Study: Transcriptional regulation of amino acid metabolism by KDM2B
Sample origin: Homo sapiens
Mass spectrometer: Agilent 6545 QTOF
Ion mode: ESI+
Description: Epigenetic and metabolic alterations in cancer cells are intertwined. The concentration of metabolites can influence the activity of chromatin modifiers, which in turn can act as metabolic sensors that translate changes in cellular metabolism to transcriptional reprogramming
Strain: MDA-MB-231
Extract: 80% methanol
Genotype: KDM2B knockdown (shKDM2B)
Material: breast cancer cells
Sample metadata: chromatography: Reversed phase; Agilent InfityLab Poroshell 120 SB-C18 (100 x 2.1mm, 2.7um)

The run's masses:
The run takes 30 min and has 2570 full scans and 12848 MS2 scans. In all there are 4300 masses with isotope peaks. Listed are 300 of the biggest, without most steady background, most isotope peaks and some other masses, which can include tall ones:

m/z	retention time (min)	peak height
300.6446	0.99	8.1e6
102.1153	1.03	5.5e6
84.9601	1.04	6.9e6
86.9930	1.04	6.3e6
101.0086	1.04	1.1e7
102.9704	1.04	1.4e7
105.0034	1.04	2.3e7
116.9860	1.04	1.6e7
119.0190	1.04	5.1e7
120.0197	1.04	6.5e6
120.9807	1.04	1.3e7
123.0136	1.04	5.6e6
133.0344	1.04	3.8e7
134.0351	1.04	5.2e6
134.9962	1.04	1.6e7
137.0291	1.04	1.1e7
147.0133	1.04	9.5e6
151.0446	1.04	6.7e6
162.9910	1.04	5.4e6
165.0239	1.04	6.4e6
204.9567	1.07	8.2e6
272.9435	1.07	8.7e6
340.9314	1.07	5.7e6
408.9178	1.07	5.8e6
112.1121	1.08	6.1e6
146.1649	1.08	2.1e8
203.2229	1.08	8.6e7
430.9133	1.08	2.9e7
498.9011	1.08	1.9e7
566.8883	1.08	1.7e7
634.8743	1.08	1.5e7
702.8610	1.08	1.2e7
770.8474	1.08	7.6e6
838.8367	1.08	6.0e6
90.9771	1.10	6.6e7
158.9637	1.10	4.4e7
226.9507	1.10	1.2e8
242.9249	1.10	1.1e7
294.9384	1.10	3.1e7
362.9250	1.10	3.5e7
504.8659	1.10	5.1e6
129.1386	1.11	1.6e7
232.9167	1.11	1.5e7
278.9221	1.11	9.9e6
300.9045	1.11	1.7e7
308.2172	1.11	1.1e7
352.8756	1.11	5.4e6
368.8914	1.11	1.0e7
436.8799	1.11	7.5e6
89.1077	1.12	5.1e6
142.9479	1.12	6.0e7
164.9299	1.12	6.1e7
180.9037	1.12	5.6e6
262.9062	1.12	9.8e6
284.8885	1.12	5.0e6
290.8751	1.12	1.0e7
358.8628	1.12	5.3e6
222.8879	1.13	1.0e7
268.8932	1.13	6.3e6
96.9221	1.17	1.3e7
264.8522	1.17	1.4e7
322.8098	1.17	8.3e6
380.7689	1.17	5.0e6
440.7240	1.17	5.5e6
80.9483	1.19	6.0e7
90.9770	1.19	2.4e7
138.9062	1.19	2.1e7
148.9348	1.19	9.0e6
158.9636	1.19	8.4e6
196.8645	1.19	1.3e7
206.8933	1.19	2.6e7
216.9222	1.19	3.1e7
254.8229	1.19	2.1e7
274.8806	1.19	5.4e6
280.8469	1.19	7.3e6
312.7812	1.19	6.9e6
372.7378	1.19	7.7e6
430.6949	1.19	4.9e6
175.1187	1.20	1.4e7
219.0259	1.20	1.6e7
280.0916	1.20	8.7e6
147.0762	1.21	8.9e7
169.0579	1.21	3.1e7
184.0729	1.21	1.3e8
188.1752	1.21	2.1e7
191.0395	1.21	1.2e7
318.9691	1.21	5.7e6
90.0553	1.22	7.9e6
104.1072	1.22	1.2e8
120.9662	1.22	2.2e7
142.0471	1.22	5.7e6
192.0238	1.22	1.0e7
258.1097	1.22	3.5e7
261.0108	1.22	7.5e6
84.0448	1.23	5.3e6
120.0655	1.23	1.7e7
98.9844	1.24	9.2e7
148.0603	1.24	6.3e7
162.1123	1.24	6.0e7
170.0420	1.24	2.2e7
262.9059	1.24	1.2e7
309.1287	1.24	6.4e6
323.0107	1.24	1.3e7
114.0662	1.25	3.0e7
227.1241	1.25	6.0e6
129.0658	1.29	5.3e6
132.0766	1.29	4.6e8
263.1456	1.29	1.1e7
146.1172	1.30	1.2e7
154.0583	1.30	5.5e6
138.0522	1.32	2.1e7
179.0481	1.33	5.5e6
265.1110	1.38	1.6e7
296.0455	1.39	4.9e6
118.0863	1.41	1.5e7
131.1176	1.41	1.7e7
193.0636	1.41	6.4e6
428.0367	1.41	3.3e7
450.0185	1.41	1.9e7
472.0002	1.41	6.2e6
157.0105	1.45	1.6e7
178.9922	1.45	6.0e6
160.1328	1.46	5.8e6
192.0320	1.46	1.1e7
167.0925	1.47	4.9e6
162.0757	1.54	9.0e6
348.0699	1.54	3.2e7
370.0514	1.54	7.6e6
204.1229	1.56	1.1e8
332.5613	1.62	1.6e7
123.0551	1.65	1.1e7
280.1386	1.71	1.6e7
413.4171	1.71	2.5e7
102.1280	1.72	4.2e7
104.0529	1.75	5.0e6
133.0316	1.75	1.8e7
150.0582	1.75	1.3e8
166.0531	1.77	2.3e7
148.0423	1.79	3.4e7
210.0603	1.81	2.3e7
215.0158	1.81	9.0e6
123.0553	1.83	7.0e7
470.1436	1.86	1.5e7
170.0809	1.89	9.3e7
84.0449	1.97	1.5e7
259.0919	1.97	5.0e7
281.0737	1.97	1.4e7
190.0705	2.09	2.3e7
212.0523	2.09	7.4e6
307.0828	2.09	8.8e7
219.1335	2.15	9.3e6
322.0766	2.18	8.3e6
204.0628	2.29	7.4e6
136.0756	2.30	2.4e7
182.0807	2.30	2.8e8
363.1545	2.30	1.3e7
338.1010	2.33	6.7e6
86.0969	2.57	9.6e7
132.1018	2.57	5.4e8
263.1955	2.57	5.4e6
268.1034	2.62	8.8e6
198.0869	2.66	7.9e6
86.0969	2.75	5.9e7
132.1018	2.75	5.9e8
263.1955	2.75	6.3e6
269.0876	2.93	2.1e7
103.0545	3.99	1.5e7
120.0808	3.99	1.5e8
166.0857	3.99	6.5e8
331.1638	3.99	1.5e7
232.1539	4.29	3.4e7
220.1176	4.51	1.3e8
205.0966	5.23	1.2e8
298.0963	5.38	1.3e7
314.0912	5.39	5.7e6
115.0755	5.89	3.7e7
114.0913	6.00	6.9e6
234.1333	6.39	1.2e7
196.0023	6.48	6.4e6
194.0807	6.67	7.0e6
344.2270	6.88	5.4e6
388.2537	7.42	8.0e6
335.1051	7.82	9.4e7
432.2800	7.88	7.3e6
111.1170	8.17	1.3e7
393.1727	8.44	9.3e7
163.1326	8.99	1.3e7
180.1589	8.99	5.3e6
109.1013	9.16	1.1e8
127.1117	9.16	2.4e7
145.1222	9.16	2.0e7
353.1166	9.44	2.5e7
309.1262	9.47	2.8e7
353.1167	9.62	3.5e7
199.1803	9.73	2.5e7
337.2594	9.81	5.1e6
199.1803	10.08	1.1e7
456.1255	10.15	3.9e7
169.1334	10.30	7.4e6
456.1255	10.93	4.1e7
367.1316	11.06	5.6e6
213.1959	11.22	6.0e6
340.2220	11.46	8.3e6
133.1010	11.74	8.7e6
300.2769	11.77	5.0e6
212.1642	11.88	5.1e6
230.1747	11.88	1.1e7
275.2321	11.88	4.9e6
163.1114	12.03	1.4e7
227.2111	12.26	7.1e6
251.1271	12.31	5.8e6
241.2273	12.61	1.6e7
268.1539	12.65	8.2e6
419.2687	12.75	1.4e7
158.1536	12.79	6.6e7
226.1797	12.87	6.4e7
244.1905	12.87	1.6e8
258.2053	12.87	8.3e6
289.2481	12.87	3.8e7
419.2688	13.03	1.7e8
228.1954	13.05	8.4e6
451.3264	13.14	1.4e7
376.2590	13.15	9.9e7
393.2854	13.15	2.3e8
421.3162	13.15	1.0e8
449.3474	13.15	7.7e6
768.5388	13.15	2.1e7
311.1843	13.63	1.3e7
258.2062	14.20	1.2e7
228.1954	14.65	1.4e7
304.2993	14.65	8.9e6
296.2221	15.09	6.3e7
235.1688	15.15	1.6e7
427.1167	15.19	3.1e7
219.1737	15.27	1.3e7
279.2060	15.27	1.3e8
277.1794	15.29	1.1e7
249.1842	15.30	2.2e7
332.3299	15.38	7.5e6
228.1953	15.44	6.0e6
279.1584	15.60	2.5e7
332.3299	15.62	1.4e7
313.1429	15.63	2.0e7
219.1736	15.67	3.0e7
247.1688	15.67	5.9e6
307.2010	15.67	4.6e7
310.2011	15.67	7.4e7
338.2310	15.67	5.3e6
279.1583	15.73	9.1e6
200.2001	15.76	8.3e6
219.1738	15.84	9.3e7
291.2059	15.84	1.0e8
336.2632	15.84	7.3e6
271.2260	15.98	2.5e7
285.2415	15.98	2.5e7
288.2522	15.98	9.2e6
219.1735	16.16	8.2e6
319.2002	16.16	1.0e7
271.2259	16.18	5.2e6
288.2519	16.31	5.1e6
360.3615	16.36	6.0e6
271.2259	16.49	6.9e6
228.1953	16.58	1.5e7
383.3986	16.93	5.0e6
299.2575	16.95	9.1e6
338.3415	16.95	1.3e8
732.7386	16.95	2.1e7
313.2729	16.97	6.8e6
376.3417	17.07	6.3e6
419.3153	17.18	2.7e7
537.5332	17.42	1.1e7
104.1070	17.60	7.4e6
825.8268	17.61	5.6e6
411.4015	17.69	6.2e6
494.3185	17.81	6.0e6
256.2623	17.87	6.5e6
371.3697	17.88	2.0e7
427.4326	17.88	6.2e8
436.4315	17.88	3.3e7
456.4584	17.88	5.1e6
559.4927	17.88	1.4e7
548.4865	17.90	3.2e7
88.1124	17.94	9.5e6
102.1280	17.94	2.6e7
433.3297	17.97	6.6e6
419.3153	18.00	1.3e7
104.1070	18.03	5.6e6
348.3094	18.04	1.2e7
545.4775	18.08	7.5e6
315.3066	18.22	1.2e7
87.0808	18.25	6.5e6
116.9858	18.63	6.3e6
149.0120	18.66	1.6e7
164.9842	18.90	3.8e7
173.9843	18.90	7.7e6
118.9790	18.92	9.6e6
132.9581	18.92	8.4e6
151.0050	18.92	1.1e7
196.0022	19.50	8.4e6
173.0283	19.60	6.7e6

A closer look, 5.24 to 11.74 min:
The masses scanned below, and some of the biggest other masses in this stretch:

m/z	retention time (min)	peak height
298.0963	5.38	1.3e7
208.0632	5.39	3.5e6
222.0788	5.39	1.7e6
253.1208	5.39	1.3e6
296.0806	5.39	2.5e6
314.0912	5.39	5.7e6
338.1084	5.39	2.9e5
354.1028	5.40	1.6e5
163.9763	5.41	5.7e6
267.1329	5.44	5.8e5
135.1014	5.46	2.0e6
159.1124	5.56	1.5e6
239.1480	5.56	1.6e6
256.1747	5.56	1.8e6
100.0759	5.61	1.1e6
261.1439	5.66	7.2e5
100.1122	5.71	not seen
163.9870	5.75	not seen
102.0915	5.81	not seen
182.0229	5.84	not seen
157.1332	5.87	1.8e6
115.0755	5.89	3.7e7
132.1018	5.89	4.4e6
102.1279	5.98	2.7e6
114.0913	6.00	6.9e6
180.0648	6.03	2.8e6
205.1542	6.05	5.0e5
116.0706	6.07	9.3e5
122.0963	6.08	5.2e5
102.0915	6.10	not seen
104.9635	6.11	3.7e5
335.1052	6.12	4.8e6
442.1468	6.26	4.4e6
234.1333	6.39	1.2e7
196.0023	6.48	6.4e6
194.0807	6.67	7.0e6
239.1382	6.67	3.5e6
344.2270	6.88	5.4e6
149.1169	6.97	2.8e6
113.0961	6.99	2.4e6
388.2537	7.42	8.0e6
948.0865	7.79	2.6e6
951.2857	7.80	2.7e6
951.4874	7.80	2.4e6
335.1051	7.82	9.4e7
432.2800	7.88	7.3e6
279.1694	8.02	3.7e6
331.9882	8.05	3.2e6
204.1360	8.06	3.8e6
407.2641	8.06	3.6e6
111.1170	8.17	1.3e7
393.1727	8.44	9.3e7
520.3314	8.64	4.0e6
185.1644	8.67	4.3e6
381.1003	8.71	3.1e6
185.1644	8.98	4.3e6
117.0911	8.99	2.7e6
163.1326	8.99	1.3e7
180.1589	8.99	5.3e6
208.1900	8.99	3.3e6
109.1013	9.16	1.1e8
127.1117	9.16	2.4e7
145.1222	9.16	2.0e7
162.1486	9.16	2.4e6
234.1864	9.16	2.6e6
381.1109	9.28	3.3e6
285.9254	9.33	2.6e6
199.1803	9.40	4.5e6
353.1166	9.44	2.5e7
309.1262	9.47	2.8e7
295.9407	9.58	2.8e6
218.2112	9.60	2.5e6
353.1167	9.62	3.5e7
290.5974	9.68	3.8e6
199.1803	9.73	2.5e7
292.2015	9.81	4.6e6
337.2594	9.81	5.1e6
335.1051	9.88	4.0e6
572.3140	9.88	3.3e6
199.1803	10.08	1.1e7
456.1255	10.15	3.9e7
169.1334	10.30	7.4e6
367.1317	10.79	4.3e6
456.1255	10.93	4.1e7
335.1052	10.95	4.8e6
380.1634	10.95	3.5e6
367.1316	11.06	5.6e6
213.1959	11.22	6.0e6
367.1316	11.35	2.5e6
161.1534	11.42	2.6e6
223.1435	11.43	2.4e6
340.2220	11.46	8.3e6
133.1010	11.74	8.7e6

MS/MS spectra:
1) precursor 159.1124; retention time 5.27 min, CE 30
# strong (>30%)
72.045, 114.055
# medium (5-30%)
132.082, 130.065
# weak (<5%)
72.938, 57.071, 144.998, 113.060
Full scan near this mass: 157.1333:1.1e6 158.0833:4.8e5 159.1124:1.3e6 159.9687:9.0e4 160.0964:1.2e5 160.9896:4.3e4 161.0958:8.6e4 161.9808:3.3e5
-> Tentatively N,N-dimethylmorpholine-4-carboxamide, CN(C)C(=O)N1CCOCC1 or a related isomer (C7H14N2O2, [M+H]+).
Ranked candidates for C7H14N2O2 [M+H]+: N,N-dimethylmorpholine-4-carboxamide, CN(C)C(=O)N1CCOCC1 0.39; not listed 0.61
Assigned peaks: m/z 72.045 C3H6NO+ (loss of C4H9NO); m/z 114.055 C5H8NO2+ (loss of C2H7N)

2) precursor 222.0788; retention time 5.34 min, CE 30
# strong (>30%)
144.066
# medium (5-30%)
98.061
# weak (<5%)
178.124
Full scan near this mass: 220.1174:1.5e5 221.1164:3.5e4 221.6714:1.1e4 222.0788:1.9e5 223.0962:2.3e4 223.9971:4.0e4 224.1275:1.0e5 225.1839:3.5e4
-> Likely formula C8H15NO4S ([M+H]+, ion C8H16NO4S+). Likely class: Carboxylic acids and derivatives.
Ranked candidates for C8H15NO4S [M+H]+: 2-acetamido-4-(2-hydroxyethylsulfanyl)butanoic acid, CC(=O)NC(CCSCCO)C(=O)O 0.28; 2-acetamido-4-ethylsulfinylbutanoic acid, CCS(=O)CCC(NC(C)=O)C(=O)O 0.14; not listed 0.58
Assigned peaks: m/z 98.061 C5H8NO+ (loss of C3H8O3S); m/z 144.066 C6H10NO3+ (loss of C2H6OS)

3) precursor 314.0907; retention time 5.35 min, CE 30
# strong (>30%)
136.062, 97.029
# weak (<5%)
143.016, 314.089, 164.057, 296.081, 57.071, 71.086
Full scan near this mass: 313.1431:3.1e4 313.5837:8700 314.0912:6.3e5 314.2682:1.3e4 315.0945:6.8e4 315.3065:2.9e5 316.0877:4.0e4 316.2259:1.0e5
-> Likely formula C11H15N5O4S ([M+H]+, ion C11H16N5O4S+). Likely class: 5'-deoxyribonucleosides.
Assigned peaks: m/z 97.029 C5H5O2+; m/z 136.062 C5H6N5+ (loss of C6H10O4S); m/z 143.016 C6H7O2S+ (loss of C5H9N5O2); m/z 314.089 C11H16N5O4S+ precursor

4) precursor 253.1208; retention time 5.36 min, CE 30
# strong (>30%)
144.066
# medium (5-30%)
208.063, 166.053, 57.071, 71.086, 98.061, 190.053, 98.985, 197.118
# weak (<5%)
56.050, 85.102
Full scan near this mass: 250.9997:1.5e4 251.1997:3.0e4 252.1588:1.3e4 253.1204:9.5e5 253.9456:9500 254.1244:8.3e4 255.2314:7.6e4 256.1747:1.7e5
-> Low-mass fragments fit 98.061 C5H8NO+, 71.086 C5H11+. Formula candidates: C9H21N2O4S+, score 0.13.

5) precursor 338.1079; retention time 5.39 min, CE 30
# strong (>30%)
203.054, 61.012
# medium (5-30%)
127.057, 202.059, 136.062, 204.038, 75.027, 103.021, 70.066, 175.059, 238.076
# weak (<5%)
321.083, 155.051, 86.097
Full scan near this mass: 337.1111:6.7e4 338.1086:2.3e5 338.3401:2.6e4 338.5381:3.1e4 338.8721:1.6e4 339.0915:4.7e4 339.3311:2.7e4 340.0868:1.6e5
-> Low-mass fragments fit 136.062 C5H6N5+, 70.066 C4H8N+.

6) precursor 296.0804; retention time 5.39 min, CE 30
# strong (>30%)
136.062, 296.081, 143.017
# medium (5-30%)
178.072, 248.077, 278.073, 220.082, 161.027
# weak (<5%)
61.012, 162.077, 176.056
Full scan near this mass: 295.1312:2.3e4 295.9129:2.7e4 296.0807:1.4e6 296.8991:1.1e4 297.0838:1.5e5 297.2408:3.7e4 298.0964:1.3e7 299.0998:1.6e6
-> Comes out with scan 3, and the two masses fit one molecule, C11H15N5O4S, as [M+H]+ there and [M+H-H2O]+ here. The ion is then C11H14N5O3S+.
Ranked candidates for C11H13N5O3S [M+H]+: CSC=C1OC(n2cnc3c(N)ncnc32)C(O)C1O 0.47; not listed 0.53
Assigned peaks: m/z 61.012 C2H5S+; m/z 136.062 C5H6N5+ (loss of C6H8O3S); m/z 143.017 C6H7O2S+ (loss of C5H7N5O); m/z 161.027 C6H9O3S+ (loss of C5H5N5); m/z 296.081 C11H14N5O3S+ precursor

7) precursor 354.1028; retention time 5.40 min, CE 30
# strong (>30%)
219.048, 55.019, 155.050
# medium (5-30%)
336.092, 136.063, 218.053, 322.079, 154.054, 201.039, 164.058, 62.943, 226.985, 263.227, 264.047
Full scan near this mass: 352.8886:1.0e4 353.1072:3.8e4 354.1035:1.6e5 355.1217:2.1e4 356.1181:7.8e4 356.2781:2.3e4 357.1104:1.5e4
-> Neutral losses: CH4O to 322.079. Low-mass fragments fit 164.058 C6H6N5O+, 136.063 C5H6N5+.

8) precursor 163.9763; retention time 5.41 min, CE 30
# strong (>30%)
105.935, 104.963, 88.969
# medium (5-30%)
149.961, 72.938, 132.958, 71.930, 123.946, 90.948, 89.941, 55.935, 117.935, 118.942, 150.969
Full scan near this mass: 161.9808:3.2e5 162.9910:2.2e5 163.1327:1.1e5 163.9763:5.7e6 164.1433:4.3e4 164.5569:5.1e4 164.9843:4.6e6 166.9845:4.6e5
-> Reads as inorganic or metal-containing ion.

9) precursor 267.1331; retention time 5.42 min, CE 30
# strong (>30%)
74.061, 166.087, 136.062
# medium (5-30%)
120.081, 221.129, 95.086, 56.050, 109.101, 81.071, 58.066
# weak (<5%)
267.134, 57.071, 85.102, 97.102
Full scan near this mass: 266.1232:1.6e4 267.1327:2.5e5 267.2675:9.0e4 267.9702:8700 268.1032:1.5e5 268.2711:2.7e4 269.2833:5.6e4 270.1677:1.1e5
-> [M+H]+ of C13H18N2O4; probably H-Thr-Phe-OH, CC(O)C(N)C(=O)NC(Cc1ccccc1)C(=O)O or a near isomer. Likely class: Carboxylic acids and derivatives.
Assigned peaks: m/z 56.050 C3H6N+; m/z 57.071 C4H9+; m/z 58.066 C3H8N+; m/z 74.061 C3H8NO+ (loss of C10H11NO3); m/z 81.071 C6H9+ (loss of C7H10N2O4); m/z 95.086 C7H11+ (loss of C6H8N2O4); m/z 109.101 C8H13+ (loss of C5H6N2O4); m/z 120.081 C8H10N+ (loss of C5H9NO4); m/z 166.087 C9H12NO2+ (loss of C4H7NO2); m/z 221.129 C12H17N2O2+ (loss of CH2O2); m/z 267.134 C13H19N2O4+ precursor

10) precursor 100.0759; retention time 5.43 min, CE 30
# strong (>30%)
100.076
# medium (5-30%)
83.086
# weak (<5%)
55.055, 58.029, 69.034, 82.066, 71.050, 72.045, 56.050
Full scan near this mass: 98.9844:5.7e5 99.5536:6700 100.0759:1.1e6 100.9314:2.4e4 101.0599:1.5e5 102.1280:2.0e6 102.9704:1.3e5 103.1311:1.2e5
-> Ion formula probably C5H10NO+.
Assigned peaks: m/z 55.055 C4H7+ (loss of CH3NO); m/z 56.050 C3H6N+ (loss of C2H4O); m/z 58.029 C2H4NO+ (loss of C3H6); m/z 69.034 C4H5O+ (loss of CH5N); m/z 71.050 C4H7O+ (loss of CH3N); m/z 72.045 C3H6NO+ (loss of C2H4); m/z 82.066 C5H8N+ (loss of H2O); m/z 100.076 C5H10NO+ precursor

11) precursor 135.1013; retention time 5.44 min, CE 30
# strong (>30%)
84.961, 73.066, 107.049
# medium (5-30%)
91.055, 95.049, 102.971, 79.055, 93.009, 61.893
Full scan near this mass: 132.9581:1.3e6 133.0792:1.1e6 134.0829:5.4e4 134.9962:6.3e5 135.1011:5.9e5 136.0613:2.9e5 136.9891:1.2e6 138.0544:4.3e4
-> Ion formula C6H15O3+; adduct and structure open. Some main peaks are unassigned, so the spectrum may be mixed. The spectrum may be mixed.

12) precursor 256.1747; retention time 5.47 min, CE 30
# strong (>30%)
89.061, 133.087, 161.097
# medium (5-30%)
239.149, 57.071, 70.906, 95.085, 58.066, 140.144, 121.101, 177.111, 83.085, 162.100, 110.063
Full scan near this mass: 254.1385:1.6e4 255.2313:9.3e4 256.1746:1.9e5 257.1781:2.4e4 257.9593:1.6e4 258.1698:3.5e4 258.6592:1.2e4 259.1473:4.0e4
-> [M+NH4]+ of C10H22O6; best candidate, uncertain: pentaethylene glycol, OCCOCCOCCOCCOCCO. Likely class: Organooxygen compounds.
Ranked candidates for C10H22O6 [M+NH4]+: pentaethylene glycol, OCCOCCOCCOCCOCCO 0.65; not listed 0.35
Assigned peaks: m/z 57.071 C4H9+; m/z 83.085 C6H11+; m/z 89.061 C4H9O2+; m/z 95.085 C7H11+; m/z 121.101 C9H13+; m/z 133.087 C6H13O3+; m/z 239.149 C10H23O6+ (loss of NH3)

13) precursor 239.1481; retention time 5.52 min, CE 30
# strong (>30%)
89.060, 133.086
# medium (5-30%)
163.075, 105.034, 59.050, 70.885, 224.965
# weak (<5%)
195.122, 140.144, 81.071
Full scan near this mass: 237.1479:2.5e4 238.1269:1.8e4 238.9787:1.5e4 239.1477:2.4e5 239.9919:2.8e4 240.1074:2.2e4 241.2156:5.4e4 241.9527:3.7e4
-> Comes out with scan 12, and together they fit one molecule, C10H22O6, as [M+NH4]+ there and [M+H]+ here. [M+H]+ of C10H22O6; best candidate, uncertain: pentaethylene glycol, OCCOCCOCCOCCOCCO. Likely class: Organooxygen compounds.
Ranked candidates for C10H22O6 [M+H]+: pentaethylene glycol, OCCOCCOCCOCCOCCO 0.64; not listed 0.36
Assigned peaks: m/z 59.050 C3H7O+ (loss of C7H16O5); m/z 89.060 C4H9O2+ (loss of C6H14O4); m/z 105.034 C7H5O+; m/z 133.086 C6H13O3+ (loss of C4H10O3)

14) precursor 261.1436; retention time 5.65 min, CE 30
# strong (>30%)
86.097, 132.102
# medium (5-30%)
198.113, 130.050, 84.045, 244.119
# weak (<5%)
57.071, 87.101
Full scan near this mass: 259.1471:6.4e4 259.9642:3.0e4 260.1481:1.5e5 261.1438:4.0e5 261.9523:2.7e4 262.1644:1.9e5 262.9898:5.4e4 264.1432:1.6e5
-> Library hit: gamma-Glutamylleucine; C11H20N2O5; [M+H]+; CC(C)CC(N=C(O)CCC(N)C(=O)O)C(=O)O. A positional isomer or stereoisomer could give the same spectrum.
Assigned peaks: m/z 84.045 C4H6NO+ (loss of C7H15NO4); m/z 86.097 C5H12N+ (loss of C6H9NO5); m/z 130.050 C5H8NO3+ (loss of C6H13NO2); m/z 132.102 C6H14NO2+ (loss of C5H7NO3); m/z 198.113 C10H16NO3+ (loss of CH5NO2); m/z 244.119 C11H18NO5+ (loss of NH3)

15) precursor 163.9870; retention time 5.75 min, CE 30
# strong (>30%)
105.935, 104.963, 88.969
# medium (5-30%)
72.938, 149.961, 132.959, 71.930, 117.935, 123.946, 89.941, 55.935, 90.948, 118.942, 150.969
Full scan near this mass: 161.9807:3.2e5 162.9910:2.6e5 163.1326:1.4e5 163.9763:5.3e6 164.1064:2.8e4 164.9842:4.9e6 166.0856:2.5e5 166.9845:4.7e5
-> Reads as inorganic or metal-containing ion.

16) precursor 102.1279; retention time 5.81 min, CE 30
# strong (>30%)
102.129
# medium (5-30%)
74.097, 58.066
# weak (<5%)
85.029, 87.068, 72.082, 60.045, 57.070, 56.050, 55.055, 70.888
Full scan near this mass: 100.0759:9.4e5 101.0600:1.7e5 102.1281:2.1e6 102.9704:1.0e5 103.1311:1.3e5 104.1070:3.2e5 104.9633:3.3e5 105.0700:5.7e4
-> Likely formula C6H15N ([M+H]+, ion C6H16N+). Likely class: Organonitrogen compounds.
Ranked candidates for C6H15N [M+H]+: Triethylamine, CCN(CC)CC 0.51; hexylamine, CCCCCCN 0.05; not listed 0.44
Assigned peaks: m/z 55.055 C4H7+; m/z 57.070 C4H9+ (loss of C2H7N); m/z 58.066 C3H8N+ (loss of C3H8); m/z 72.082 C4H10N+ (loss of C2H6); m/z 74.097 C4H12N+ (loss of C2H4); m/z 102.129 C6H16N+ precursor

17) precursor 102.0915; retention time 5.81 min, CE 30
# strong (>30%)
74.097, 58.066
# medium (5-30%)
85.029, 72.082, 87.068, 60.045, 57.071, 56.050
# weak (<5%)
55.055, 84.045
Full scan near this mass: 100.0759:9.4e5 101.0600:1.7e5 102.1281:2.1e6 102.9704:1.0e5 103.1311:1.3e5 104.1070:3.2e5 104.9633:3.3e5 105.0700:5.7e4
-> Ion formula C5H12NO+; adduct and structure open.
Assigned peaks: m/z 55.055 C4H7+ (loss of CH5NO); m/z 56.050 C3H6N+ (loss of C2H6O); m/z 57.071 C4H9+ (loss of CH3NO); m/z 58.066 C3H8N+ (loss of C2H4O); m/z 60.045 C2H6NO+ (loss of C3H6); m/z 72.082 C4H10N+ (loss of CH2O); m/z 74.097 C4H12N+ (loss of CO)

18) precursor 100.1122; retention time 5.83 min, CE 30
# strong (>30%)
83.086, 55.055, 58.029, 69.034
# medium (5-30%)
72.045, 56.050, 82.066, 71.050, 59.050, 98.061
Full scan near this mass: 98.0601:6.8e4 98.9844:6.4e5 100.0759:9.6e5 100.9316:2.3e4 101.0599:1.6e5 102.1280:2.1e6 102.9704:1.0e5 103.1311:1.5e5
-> Ion formula C6H14N+; adduct and structure open.
Assigned peaks: m/z 55.055 C4H7+ (loss of C2H7N); m/z 56.050 C3H6N+ (loss of C3H8); m/z 83.086 C6H11+ (loss of NH3)

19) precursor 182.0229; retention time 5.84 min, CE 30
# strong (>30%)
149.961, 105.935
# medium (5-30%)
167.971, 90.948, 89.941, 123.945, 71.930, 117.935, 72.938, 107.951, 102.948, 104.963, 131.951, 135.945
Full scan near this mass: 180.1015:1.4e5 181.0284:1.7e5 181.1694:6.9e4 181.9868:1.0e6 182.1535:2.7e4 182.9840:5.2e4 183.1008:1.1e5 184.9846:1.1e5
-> Reads as inorganic or metal-containing ion.

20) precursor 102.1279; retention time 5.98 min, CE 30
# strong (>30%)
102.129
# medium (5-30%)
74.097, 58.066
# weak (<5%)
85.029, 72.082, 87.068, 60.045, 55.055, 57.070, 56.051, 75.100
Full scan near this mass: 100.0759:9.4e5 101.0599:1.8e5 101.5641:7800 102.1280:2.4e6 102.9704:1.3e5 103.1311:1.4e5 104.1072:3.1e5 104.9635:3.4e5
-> Likely formula C6H15N ([M+H]+, ion C6H16N+). Likely class: Organonitrogen compounds.
Ranked candidates for C6H15N [M+H]+: Triethylamine, CCN(CC)CC 0.51; hexylamine, CCCCCCN 0.05; not listed 0.44
Assigned peaks: m/z 55.055 C4H7+; m/z 57.070 C4H9+ (loss of C2H7N); m/z 58.066 C3H8N+ (loss of C3H8); m/z 72.082 C4H10N+ (loss of C2H6); m/z 74.097 C4H12N+ (loss of C2H4); m/z 102.129 C6H16N+ precursor

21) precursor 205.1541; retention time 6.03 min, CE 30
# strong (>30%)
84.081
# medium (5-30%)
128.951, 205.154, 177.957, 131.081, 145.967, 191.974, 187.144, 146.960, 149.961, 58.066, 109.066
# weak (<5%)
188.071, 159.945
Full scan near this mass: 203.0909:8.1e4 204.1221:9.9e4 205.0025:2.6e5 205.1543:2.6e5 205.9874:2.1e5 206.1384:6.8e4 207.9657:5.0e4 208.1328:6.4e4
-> Likely formula C9H20N2O3 ([M+H]+, ion C9H21N2O3+). The spectrum may be mixed.
Assigned peaks: m/z 58.066 C3H8N+ (loss of C6H13NO3); m/z 84.081 C5H10N+ (loss of C4H11NO3); m/z 109.066 C7H9O+; m/z 187.144 C9H19N2O2+ (loss of H2O); m/z 205.154 C9H21N2O3+ precursor

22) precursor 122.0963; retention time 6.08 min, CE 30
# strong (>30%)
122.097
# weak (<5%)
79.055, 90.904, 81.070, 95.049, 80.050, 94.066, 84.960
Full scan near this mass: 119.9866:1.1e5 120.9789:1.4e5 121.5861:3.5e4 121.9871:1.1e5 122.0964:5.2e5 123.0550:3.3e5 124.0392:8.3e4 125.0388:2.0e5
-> Ion formula C8H12N+; adduct and structure open.
Assigned peaks: m/z 79.055 C6H7+ (loss of C2H5N); m/z 80.050 C5H6N+ (loss of C3H6); m/z 81.070 C6H9+ (loss of C2H3N); m/z 94.066 C6H8N+ (loss of C2H4); m/z 122.097 C8H12N+ precursor

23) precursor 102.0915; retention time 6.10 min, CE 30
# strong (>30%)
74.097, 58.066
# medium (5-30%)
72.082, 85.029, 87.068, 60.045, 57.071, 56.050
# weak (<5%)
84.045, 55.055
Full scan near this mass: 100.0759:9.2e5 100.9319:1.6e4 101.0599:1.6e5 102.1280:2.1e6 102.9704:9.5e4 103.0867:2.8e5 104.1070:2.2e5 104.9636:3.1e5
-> Ion formula C5H12NO+; adduct and structure open.
Assigned peaks: m/z 55.055 C4H7+ (loss of CH5NO); m/z 56.050 C3H6N+ (loss of C2H6O); m/z 57.071 C4H9+ (loss of CH3NO); m/z 58.066 C3H8N+ (loss of C2H4O); m/z 60.045 C2H6NO+ (loss of C3H6); m/z 72.082 C4H10N+ (loss of CH2O); m/z 74.097 C4H12N+ (loss of CO)

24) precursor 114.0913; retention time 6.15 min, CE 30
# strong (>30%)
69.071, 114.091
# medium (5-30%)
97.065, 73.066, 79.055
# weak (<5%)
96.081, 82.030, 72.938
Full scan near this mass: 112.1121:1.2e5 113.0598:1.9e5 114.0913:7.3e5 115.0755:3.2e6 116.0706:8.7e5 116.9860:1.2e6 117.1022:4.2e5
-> Ion formula C6H12NO+; adduct and structure open.
Assigned peaks: m/z 69.071 C5H9+ (loss of CH3NO); m/z 73.066 C4H9O+ (loss of C2H3N); m/z 79.055 C6H7+ (loss of H2O + NH3); m/z 96.081 C6H10N+ (loss of H2O); m/z 97.065 C6H9O+ (loss of NH3); m/z 114.091 C6H12NO+ precursor

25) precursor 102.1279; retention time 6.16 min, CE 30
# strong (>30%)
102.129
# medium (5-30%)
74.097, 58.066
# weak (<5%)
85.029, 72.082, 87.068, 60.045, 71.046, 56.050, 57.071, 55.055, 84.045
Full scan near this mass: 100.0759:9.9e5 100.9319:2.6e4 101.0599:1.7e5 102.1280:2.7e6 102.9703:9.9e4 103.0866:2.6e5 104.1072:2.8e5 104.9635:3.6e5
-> Likely formula C6H15N ([M+H]+, ion C6H16N+). Likely class: Organonitrogen compounds.
Ranked candidates for C6H15N [M+H]+: Triethylamine, CCN(CC)CC 0.51; hexylamine, CCCCCCN 0.05; not listed 0.44
Assigned peaks: m/z 55.055 C4H7+; m/z 57.071 C4H9+ (loss of C2H7N); m/z 58.066 C3H8N+ (loss of C3H8); m/z 72.082 C4H10N+ (loss of C2H6); m/z 74.097 C4H12N+ (loss of C2H4); m/z 102.129 C6H16N+ precursor

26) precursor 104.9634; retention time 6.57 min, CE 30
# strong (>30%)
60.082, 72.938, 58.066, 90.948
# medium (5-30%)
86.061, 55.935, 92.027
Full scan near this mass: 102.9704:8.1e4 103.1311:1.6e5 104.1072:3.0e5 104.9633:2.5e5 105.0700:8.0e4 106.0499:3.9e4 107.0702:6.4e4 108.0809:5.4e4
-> Probably not a sample metabolite as such: iron adduct ion, FeCH5O2+.

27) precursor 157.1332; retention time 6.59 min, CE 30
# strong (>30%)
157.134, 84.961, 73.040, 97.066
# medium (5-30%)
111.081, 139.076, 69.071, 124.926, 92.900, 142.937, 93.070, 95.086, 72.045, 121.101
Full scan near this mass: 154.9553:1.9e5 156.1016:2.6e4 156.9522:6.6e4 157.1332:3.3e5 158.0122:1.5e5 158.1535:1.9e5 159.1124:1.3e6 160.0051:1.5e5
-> Likely formula C8H16N2O ([M+H]+, ion C8H17N2O+).
Assigned peaks: m/z 69.071 C5H9+ (loss of C3H8N2O); m/z 72.045 C3H6NO+ (loss of C5H11N); m/z 73.040 C2H5N2O+ (loss of C6H12); m/z 93.070 C7H9+; m/z 95.086 C7H11+ (loss of CH6N2O); m/z 97.066 C6H9O+ (loss of C2H8N2); m/z 111.081 C7H11O+ (loss of CH6N2); m/z 157.134 C8H17N2O+ precursor

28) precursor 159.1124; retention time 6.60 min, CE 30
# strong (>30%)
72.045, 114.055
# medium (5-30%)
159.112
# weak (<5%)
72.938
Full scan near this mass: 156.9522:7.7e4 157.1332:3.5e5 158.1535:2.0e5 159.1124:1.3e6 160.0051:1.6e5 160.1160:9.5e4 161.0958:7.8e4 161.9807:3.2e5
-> Tentatively N,N-dimethylmorpholine-4-carboxamide, CN(C)C(=O)N1CCOCC1 or a related isomer (C7H14N2O2, [M+H]+).
Ranked candidates for C7H14N2O2 [M+H]+: N,N-dimethylmorpholine-4-carboxamide, CN(C)C(=O)N1CCOCC1 0.40; not listed 0.60
Assigned peaks: m/z 72.045 C3H6NO+ (loss of C4H9NO); m/z 114.055 C5H8NO2+ (loss of C2H7N); m/z 159.112 C7H15N2O2+ precursor

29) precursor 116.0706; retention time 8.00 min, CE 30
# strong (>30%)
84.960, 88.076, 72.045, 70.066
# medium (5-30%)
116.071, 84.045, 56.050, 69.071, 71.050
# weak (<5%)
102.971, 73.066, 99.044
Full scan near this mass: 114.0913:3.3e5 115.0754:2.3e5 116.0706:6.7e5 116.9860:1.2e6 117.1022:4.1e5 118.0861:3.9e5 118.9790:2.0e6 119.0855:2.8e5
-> Likely formula C5H9NO2 ([M+H]+, ion C5H10NO2+).
Assigned peaks: m/z 56.050 C3H6N+ (loss of C2H4O2); m/z 70.066 C4H8N+ (loss of CH2O2); m/z 71.050 C4H7O+ (loss of CH3NO); m/z 72.045 C3H6NO+ (loss of C2H4O); m/z 84.045 C4H6NO+ (loss of CH4O); m/z 88.076 C4H10NO+ (loss of CO); m/z 116.071 C5H10NO2+ precursor

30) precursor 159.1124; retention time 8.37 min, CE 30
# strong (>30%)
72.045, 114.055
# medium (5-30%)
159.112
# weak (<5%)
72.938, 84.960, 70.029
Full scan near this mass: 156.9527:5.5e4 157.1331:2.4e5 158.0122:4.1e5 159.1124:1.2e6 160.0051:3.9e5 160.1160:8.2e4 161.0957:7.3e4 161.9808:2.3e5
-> [M+H]+ of C7H14N2O2; best candidate, uncertain: N,N-dimethylmorpholine-4-carboxamide, CN(C)C(=O)N1CCOCC1.
Ranked candidates for C7H14N2O2 [M+H]+: N,N-dimethylmorpholine-4-carboxamide, CN(C)C(=O)N1CCOCC1 0.55; not listed 0.45
Assigned peaks: m/z 72.045 C3H6NO+ (loss of C4H9NO); m/z 114.055 C5H8NO2+ (loss of C2H7N); m/z 159.112 C7H15N2O2+ precursor

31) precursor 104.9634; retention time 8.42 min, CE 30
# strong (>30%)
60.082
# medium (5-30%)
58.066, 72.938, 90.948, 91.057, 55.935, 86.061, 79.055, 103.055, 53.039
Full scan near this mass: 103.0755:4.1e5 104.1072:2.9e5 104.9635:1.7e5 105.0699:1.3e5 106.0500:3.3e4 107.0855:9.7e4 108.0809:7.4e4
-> Probably not a sample metabolite as such: iron adduct ion, FeCH5O2+.

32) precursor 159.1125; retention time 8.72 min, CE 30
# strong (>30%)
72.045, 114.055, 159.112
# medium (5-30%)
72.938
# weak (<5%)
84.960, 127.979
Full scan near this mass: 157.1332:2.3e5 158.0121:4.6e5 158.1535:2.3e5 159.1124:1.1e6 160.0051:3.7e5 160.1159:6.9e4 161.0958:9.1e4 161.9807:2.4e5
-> [M+H]+ of C7H14N2O2; best candidate, uncertain: N,N-dimethylmorpholine-4-carboxamide, CN(C)C(=O)N1CCOCC1.
Ranked candidates for C7H14N2O2 [M+H]+: N,N-dimethylmorpholine-4-carboxamide, CN(C)C(=O)N1CCOCC1 0.55; not listed 0.45
Assigned peaks: m/z 72.045 C3H6NO+ (loss of C4H9NO); m/z 114.055 C5H8NO2+ (loss of C2H7N); m/z 159.112 C7H15N2O2+ precursor

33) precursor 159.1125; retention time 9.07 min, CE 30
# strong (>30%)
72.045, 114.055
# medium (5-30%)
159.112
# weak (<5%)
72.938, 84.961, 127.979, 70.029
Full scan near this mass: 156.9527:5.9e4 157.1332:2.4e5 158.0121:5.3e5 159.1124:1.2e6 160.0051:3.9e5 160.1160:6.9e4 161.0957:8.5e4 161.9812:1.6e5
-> [M+H]+ of C7H14N2O2; best candidate, uncertain: N,N-dimethylmorpholine-4-carboxamide, CN(C)C(=O)N1CCOCC1.
Ranked candidates for C7H14N2O2 [M+H]+: N,N-dimethylmorpholine-4-carboxamide, CN(C)C(=O)N1CCOCC1 0.55; not listed 0.45
Assigned peaks: m/z 72.045 C3H6NO+ (loss of C4H9NO); m/z 114.055 C5H8NO2+ (loss of C2H7N); m/z 159.112 C7H15N2O2+ precursor

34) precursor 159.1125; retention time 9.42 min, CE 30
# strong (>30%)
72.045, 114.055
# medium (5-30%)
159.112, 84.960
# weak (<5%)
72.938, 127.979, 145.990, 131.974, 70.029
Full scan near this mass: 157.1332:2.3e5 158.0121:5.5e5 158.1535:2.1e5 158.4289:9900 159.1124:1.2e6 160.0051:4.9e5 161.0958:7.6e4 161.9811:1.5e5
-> [M+H]+ of C7H14N2O2; best candidate, uncertain: N,N-dimethylmorpholine-4-carboxamide, CN(C)C(=O)N1CCOCC1.
Ranked candidates for C7H14N2O2 [M+H]+: N,N-dimethylmorpholine-4-carboxamide, CN(C)C(=O)N1CCOCC1 0.55; not listed 0.45
Assigned peaks: m/z 72.045 C3H6NO+ (loss of C4H9NO); m/z 114.055 C5H8NO2+ (loss of C2H7N); m/z 159.112 C7H15N2O2+ precursor

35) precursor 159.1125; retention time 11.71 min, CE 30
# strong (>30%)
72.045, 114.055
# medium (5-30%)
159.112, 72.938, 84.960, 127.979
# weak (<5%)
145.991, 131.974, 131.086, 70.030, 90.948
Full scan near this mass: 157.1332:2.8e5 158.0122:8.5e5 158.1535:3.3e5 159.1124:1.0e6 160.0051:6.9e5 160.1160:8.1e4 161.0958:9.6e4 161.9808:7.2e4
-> [M+H]+ of C7H14N2O2; best candidate, uncertain: N,N-dimethylmorpholine-4-carboxamide, CN(C)C(=O)N1CCOCC1.
Ranked candidates for C7H14N2O2 [M+H]+: N,N-dimethylmorpholine-4-carboxamide, CN(C)C(=O)N1CCOCC1 0.55; not listed 0.45
Assigned peaks: m/z 72.045 C3H6NO+ (loss of C4H9NO); m/z 114.055 C5H8NO2+ (loss of C2H7N); m/z 159.112 C7H15N2O2+ precursor

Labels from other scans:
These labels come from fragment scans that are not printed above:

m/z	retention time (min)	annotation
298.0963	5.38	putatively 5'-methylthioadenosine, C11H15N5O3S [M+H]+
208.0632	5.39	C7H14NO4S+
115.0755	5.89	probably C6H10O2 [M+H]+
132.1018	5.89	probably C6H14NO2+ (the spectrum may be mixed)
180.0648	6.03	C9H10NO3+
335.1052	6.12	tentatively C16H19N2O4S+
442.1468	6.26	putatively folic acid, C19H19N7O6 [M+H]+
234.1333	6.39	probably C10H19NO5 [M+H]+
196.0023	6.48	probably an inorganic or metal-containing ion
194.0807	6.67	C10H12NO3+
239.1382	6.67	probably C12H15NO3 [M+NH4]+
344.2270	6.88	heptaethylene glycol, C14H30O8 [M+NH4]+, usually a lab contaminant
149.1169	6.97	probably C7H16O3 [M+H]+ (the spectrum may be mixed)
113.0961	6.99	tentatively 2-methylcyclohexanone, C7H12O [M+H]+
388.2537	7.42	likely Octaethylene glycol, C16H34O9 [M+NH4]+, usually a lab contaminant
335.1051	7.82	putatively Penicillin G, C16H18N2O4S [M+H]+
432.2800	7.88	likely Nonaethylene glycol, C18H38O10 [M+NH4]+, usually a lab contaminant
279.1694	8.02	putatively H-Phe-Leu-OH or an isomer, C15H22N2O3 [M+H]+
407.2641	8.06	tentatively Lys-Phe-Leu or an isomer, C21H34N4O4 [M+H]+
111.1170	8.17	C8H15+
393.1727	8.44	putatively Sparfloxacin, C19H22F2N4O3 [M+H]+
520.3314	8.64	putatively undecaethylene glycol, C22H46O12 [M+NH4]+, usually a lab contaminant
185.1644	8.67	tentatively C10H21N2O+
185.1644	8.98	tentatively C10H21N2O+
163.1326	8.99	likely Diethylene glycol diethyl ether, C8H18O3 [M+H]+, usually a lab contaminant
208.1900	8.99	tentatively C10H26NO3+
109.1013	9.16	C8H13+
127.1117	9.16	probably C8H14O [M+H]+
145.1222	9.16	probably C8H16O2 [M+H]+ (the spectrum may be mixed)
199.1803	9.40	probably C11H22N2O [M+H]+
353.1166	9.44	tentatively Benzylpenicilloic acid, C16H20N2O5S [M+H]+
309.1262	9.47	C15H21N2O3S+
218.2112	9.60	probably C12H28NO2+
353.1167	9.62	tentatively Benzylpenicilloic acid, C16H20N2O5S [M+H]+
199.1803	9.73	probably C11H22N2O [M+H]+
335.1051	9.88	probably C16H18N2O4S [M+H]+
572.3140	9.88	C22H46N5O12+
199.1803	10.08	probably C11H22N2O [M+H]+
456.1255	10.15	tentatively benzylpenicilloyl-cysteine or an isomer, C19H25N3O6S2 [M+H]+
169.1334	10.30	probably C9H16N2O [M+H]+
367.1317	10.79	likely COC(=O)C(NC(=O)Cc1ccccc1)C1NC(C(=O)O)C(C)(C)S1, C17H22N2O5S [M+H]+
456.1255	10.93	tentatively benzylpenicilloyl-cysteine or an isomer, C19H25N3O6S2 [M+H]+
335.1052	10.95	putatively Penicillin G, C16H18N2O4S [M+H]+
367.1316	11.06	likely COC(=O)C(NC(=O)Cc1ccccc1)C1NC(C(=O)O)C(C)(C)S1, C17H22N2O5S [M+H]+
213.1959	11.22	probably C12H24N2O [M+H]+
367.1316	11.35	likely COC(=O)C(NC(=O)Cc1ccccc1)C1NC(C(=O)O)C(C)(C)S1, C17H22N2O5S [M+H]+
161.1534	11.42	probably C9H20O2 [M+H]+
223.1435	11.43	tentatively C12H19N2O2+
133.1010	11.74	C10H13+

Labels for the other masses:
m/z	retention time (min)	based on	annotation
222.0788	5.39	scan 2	probably C8H15NO4S [M+H]+
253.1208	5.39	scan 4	unknown
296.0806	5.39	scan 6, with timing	probably [M+H-H2O]+ of the molecule that gives 314.0912 (C11H15N5O4S)
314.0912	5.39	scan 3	probably C11H15N5O4S [M+H]+
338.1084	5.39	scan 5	unknown
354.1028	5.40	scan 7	unknown
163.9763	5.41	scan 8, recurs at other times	probably an inorganic or metal-containing ion (perhaps background, or a peak's tail)
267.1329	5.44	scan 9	likely H-Thr-Phe-OH or an isomer, C13H18N2O4 [M+H]+
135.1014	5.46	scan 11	probably C6H15O3+ (the spectrum may be mixed)
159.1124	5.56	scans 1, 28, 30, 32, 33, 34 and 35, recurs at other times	tentatively N,N-dimethylmorpholine-4-carboxamide or an isomer, C7H14N2O2 [M+H]+ (perhaps background, or a peak's tail)
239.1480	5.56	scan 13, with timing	probably [M+H]+ of the molecule that gives 256.1747 (tentatively pentaethylene glycol), usually a lab contaminant
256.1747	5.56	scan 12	tentatively pentaethylene glycol, C10H22O6 [M+NH4]+, usually a lab contaminant
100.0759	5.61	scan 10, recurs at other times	tentatively C5H10NO+ (perhaps background, or a peak's tail)
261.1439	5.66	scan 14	putatively gamma-Glutamylleucine or an isomer, C11H20N2O5 [M+H]+
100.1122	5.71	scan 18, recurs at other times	C6H14N+ (not in the survey scan, so doubtful) (perhaps background, or a peak's tail)
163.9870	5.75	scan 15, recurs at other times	probably an inorganic or metal-containing ion (not in the survey scan, so doubtful) (perhaps background, or a peak's tail)
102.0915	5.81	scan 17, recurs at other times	C5H12NO+ (not in the survey scan, so doubtful) (perhaps background, or a peak's tail)
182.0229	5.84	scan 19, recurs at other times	probably an inorganic or metal-containing ion (not in the survey scan, so doubtful) (perhaps background, or a peak's tail)
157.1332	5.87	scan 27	probably C8H16N2O [M+H]+
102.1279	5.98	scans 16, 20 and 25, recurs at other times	probably C6H15N [M+H]+ (perhaps background, or a peak's tail)
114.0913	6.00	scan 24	C6H12NO+
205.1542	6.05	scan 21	probably C9H20N2O3 [M+H]+ (the spectrum may be mixed)
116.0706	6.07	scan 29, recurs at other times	probably C5H9NO2 [M+H]+ (perhaps background, or a peak's tail)
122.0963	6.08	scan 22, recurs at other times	C8H12N+ (perhaps background, or a peak's tail)
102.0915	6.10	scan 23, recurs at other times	C5H12NO+ (not in the survey scan, so doubtful) (perhaps background, or a peak's tail)
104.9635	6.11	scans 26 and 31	probably an iron adduct ion
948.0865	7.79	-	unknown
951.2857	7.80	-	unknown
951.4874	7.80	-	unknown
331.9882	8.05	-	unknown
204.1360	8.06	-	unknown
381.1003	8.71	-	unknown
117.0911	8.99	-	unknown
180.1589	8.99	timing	probably [M+NH4]+ of the molecule that gives 163.1326 (likely Diethylene glycol diethyl ether), usually a lab contaminant
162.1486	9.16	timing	probably [M+NH4]+ of the molecule that gives 145.1222 (C8H16O2)
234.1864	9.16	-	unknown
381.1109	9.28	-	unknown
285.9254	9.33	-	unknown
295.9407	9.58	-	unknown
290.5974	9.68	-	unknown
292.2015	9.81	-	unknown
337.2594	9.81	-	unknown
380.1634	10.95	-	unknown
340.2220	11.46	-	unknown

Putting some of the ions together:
- At 5.39 min, 2 masses probably come from one molecule, C11H15N5O4S: 314.0912 [M+H]+ and 296.0806 [M+H-H2O]+.
- At 5.56 min, 2 masses probably come from one molecule, tentatively pentaethylene glycol (C10H22O6), usually a lab contaminant: 256.1747 [M+NH4]+ and 239.1480 [M+H]+.
- At 8.99 min, 2 masses probably come from one molecule, likely Diethylene glycol diethyl ether (C8H18O3), usually a lab contaminant: 163.1326 [M+H]+ and 180.1589 [M+NH4]+.
- At 9.16 min, 2 masses probably come from one molecule, C8H16O2: 145.1222 [M+H]+ and 162.1486 [M+NH4]+.